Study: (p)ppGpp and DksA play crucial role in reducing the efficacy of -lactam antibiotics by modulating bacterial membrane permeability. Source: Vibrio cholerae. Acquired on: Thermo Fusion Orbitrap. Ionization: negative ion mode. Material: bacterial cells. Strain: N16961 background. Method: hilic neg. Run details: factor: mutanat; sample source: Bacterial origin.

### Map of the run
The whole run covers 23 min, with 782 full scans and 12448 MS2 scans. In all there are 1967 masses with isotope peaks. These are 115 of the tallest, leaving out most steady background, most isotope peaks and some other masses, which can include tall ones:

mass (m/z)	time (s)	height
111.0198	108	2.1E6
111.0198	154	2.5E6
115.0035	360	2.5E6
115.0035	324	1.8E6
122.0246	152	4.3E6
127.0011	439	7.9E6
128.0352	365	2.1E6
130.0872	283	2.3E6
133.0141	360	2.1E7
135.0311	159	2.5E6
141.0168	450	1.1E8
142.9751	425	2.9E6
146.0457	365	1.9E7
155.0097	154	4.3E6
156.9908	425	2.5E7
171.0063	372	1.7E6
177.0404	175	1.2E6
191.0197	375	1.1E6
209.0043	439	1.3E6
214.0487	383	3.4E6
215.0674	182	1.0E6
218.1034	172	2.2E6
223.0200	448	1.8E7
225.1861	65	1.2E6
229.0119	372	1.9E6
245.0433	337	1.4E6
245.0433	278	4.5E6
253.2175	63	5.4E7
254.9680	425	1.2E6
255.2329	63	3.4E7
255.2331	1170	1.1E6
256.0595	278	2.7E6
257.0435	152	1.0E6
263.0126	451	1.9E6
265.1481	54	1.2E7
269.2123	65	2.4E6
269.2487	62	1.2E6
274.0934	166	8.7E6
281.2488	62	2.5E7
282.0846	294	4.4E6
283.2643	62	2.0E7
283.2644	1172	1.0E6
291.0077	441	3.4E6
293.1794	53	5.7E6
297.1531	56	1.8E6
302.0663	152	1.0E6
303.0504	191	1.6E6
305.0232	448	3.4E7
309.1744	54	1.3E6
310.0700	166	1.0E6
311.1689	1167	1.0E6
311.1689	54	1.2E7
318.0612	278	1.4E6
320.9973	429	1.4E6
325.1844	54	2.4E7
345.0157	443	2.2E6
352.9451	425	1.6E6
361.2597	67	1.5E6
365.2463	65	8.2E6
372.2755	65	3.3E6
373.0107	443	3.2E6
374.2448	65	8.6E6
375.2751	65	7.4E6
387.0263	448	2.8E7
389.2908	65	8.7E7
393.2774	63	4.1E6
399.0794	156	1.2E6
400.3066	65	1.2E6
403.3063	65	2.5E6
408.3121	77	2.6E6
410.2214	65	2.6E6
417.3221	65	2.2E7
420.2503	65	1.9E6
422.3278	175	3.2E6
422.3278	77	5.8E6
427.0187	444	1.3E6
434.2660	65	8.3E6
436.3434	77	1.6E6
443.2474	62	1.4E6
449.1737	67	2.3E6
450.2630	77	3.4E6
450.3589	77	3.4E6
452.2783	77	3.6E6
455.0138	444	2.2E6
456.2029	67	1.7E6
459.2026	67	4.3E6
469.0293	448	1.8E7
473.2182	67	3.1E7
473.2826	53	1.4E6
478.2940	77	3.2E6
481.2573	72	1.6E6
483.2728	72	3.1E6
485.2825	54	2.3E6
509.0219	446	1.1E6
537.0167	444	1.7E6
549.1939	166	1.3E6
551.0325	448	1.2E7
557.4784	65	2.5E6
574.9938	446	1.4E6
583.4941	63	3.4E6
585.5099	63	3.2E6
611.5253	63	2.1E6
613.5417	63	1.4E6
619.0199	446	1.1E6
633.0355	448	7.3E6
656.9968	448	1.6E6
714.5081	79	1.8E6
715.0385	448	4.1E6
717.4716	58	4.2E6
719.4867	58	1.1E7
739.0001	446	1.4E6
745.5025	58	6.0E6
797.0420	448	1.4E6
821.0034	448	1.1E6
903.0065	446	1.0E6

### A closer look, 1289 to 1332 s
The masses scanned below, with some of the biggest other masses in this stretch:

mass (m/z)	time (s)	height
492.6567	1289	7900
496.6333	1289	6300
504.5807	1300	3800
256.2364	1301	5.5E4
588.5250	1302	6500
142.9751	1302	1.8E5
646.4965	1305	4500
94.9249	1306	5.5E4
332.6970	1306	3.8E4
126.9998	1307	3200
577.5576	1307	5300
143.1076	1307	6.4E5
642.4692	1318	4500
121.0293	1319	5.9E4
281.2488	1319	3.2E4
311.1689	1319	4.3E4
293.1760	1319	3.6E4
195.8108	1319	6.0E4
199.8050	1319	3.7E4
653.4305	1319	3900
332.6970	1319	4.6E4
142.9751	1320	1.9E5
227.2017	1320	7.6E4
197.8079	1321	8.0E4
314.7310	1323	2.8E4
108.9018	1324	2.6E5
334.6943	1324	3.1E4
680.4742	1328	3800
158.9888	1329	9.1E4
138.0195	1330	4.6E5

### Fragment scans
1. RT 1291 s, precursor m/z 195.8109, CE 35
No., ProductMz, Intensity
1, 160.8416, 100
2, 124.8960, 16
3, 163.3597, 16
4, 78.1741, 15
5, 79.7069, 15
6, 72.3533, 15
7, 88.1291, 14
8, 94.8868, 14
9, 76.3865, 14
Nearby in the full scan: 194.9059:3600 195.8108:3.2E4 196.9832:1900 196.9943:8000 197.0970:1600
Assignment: Likely inorganic or metal-containing ion. A better scan would help confirm this.

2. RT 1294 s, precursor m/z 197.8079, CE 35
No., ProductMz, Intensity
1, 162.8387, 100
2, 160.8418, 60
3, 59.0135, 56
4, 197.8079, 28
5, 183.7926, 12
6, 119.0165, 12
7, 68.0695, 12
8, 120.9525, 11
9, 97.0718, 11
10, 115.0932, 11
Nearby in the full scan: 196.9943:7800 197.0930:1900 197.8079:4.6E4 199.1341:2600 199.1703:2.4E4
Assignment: Likely inorganic or metal-containing ion.

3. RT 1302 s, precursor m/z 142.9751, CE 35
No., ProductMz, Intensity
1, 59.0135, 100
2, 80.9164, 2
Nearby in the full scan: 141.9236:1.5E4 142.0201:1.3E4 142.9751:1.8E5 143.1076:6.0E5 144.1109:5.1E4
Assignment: Tentative composition C2H4ClO5-. This ion alone may not settle the call. The spectrum may be mixed.

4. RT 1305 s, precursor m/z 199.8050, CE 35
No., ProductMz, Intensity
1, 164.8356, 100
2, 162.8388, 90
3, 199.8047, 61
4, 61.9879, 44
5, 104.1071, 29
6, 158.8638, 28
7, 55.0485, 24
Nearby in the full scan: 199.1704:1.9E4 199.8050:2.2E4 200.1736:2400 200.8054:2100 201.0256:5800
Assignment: Likely inorganic or metal-containing ion. A better scan would help confirm this. The spectrum may be mixed.

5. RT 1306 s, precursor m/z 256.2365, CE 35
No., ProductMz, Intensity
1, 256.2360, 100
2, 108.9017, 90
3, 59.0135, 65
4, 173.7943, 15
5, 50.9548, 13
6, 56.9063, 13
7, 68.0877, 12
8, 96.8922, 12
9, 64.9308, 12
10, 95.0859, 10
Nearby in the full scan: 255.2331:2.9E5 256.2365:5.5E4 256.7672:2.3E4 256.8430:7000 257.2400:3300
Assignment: The ion is C16H31O2-. What was isolated is the M+1 isotope of that ion.

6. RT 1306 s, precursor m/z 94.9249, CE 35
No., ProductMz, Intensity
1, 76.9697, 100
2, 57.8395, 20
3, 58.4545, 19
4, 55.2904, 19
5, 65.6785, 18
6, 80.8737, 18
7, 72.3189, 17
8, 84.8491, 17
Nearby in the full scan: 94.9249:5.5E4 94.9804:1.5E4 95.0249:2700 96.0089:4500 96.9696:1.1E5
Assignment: Likely inorganic or metal-containing ion. A better scan would help confirm this.

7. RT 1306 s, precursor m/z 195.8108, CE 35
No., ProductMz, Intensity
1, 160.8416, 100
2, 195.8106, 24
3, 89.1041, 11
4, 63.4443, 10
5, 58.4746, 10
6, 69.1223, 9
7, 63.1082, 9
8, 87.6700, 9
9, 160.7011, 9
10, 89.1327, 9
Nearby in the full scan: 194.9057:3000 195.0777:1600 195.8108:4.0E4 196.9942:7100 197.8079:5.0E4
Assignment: Likely inorganic or metal-containing ion. A better scan would help confirm this.

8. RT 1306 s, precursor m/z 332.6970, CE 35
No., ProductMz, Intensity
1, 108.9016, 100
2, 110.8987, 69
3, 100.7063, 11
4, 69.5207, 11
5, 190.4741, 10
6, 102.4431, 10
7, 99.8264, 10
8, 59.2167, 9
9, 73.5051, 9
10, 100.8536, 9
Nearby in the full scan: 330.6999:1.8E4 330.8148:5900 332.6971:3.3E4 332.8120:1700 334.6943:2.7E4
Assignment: Likely inorganic or metal-containing ion. A better scan would help confirm this.

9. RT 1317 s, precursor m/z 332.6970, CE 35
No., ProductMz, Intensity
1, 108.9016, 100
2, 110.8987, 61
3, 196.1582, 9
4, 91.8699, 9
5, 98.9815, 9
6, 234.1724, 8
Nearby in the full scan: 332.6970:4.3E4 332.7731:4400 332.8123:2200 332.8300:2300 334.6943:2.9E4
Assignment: Likely inorganic or metal-containing ion.

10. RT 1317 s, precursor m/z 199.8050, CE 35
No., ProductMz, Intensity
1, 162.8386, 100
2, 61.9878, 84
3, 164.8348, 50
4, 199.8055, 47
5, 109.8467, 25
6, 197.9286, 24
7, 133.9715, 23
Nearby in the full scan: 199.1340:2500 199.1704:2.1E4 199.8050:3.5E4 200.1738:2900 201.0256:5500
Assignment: Likely inorganic or metal-containing ion. A better scan would help confirm this.

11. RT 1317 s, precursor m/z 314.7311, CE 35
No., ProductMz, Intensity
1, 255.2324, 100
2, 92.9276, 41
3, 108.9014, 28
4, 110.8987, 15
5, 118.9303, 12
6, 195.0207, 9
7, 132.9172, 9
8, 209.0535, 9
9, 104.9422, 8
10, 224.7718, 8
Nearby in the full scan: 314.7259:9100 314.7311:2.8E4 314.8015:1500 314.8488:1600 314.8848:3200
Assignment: Likely inorganic or metal-containing ion.

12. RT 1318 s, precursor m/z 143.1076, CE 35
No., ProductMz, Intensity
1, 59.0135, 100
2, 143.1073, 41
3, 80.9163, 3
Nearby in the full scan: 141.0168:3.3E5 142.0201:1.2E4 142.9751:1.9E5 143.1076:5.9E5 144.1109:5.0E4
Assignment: Likely formula C8H16O2 ([M-H]-, ion C8H15O2-).
Structure candidates for C8H16O2 [M-H]-, most likely first: 25% Hexyl acetate, CCCCCCOC(C)=O | 75% not listed
Annotated peaks: 59.0135 C2H3O2- (loss of C6H12) | 143.1073 C8H15O2- precursor

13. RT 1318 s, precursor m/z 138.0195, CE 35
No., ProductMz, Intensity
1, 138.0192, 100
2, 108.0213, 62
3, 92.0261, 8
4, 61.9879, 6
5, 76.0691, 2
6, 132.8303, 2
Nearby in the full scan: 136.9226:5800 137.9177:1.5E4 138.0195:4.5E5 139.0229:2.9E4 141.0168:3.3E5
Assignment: Likely formula C6H5NO3 ([M-H]-, ion C6H4NO3-).

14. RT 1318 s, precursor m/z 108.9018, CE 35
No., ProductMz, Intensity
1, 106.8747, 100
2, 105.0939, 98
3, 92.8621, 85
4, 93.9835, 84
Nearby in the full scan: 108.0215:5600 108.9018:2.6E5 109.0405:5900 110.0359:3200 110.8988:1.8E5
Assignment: Likely inorganic or metal-containing ion.

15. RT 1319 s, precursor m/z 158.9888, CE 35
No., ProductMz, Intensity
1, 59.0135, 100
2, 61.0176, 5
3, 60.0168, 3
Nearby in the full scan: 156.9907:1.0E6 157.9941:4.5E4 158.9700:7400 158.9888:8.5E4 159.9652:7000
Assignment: Candidate ion formulas, none certain: C3H8ClO3S- 0.11.

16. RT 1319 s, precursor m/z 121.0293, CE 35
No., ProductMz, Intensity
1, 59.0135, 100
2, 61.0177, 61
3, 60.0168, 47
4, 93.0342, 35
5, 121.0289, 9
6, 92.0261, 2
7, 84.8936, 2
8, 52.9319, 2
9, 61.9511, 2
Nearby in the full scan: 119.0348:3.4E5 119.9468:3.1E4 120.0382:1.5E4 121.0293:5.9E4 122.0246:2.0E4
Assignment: Likely formula C7H6O2 ([M-H]-, ion C7H5O2-).

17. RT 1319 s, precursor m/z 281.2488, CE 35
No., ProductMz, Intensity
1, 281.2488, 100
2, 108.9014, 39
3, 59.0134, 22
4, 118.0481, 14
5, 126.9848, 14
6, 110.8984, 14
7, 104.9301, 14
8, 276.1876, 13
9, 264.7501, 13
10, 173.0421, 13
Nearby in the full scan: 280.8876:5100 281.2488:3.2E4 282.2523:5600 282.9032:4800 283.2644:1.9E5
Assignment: The ion is C18H33O2-. A better scan would help confirm this. Much of the strong signal is not assigned to this ion.

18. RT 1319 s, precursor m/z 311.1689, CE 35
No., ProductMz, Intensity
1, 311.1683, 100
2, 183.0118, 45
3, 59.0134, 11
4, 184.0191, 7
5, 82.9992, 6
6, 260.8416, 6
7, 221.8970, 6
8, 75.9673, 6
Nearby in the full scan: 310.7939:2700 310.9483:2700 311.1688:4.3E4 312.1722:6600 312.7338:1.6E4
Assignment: Likely formula C17H28O3S ([M-H]-, ion C17H27O3S-). A better scan would help confirm this.
Structure candidates for C17H28O3S [M-H]-, most likely first: 12% 4-undecan-3-ylbenzenesulfonic acid, CCCCCCCCC(CC)c1ccc(S(=O)(=O)O)cc1 | 10% 4-undecan-6-ylbenzenesulfonic acid, CCCCCC(CCCCC)c1ccc(S(=O)(=O)O)cc1 | 6% C11-LAS, CCCCCCC(CCCC)c1ccc(S(=O)(=O)O)cc1 | 6% 4-undecan-2-ylbenzenesulfonic acid, CCCCCCCCCC(C)c1ccc(S(=O)(=O)O)cc1 | 66% not listed
Annotated peaks: 59.0134 C2H3O2- | 183.0118 C8H7O3S- | 184.0191 C8H8O3S-• | 311.1683 C17H27O3S- precursor

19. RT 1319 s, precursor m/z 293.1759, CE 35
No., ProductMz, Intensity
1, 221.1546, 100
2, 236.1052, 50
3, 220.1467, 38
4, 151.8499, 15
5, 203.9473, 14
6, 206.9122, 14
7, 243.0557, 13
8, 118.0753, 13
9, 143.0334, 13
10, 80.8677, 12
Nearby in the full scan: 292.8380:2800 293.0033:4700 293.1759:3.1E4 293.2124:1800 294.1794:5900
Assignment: The ion is C17H25O4-. A better scan would help confirm this.
Annotated peaks: 220.1467 C14H20O2-• | 221.1546 C14H21O2- (loss of C3H4O2) | 236.1052 C13H16O4-•

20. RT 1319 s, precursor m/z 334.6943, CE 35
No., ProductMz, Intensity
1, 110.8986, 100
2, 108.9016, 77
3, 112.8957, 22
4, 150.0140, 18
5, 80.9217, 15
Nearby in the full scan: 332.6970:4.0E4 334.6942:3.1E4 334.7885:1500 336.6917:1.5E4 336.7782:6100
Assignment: Likely inorganic or metal-containing ion.

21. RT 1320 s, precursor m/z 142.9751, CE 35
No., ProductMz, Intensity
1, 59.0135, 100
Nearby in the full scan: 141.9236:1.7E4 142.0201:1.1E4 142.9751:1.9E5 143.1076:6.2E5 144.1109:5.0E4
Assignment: Tentative composition C2H4ClO5-. This ion alone may not settle the call. The spectrum may be mixed.

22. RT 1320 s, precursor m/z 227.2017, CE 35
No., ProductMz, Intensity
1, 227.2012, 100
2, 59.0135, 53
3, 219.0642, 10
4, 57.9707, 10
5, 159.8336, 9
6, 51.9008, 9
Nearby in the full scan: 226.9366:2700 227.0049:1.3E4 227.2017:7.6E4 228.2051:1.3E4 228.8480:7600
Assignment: Likely formula C14H28O2 ([M-H]-, ion C14H27O2-).
Structure candidates for C14H28O2 [M-H]-, most likely first: 25% Dodecyl acetate, CCCCCCCCCCCCOC(C)=O | 4% dodecan-6-yl acetate, CCCCCCC(CCCCC)OC(C)=O | 3% 10-methylundecyl acetate, CC(=O)OCCCCCCCCCC(C)C | 68% not listed
Annotated peaks: 59.0135 C2H3O2- | 227.2012 C14H27O2- precursor

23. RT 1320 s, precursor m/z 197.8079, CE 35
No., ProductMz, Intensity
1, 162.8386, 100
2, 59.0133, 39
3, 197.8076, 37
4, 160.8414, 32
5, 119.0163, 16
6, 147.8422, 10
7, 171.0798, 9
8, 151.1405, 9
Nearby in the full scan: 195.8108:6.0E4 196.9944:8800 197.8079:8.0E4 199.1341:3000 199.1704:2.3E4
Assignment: Likely inorganic or metal-containing ion.

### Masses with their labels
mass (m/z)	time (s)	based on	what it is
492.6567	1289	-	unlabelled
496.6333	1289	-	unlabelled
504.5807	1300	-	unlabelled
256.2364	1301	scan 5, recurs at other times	perhaps an isotope peak of C16H31O2- (perhaps background, or a peak's tail)
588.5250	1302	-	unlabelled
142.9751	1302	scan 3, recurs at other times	tentatively C2H4ClO5- (the spectrum may be mixed) (perhaps background, or a peak's tail)
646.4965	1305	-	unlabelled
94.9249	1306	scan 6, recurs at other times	probably an inorganic or metal-containing ion (perhaps background, or a peak's tail)
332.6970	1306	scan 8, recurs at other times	probably an inorganic or metal-containing ion (perhaps background, or a peak's tail)
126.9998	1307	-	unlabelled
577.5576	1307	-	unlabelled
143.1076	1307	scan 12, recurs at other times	probably C8H16O2 [M-H]- (perhaps background, or a peak's tail)
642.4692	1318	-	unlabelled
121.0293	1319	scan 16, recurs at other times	probably C7H6O2 [M-H]- (perhaps background, or a peak's tail)
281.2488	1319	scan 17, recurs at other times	probably C18H33O2- (the spectrum may be mixed) (perhaps background, or a peak's tail)
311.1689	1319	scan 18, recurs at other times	probably C17H28O3S [M-H]- (perhaps background, or a peak's tail)
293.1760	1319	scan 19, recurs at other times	probably C17H25O4- (perhaps background, or a peak's tail)
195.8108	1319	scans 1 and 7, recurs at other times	probably an inorganic or metal-containing ion (perhaps background, or a peak's tail)
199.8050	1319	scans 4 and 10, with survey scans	probably an isotope peak of 197.8079
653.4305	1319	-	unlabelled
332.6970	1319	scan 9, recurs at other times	probably an inorganic or metal-containing ion (perhaps background, or a peak's tail)
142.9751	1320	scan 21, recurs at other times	tentatively C2H4ClO5- (the spectrum may be mixed) (perhaps background, or a peak's tail)
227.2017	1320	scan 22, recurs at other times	probably C14H28O2 [M-H]- (perhaps background, or a peak's tail)
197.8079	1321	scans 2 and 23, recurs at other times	probably an inorganic or metal-containing ion (perhaps background, or a peak's tail)
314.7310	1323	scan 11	probably an inorganic or metal-containing ion
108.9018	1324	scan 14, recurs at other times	probably an inorganic or metal-containing ion (perhaps background, or a peak's tail)
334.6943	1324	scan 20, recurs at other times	probably an inorganic or metal-containing ion (perhaps background, or a peak's tail)
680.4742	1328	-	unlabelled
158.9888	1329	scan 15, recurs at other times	unlabelled (perhaps background, or a peak's tail)
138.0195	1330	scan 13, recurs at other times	probably C6H5NO3 [M-H]- (perhaps background, or a peak's tail)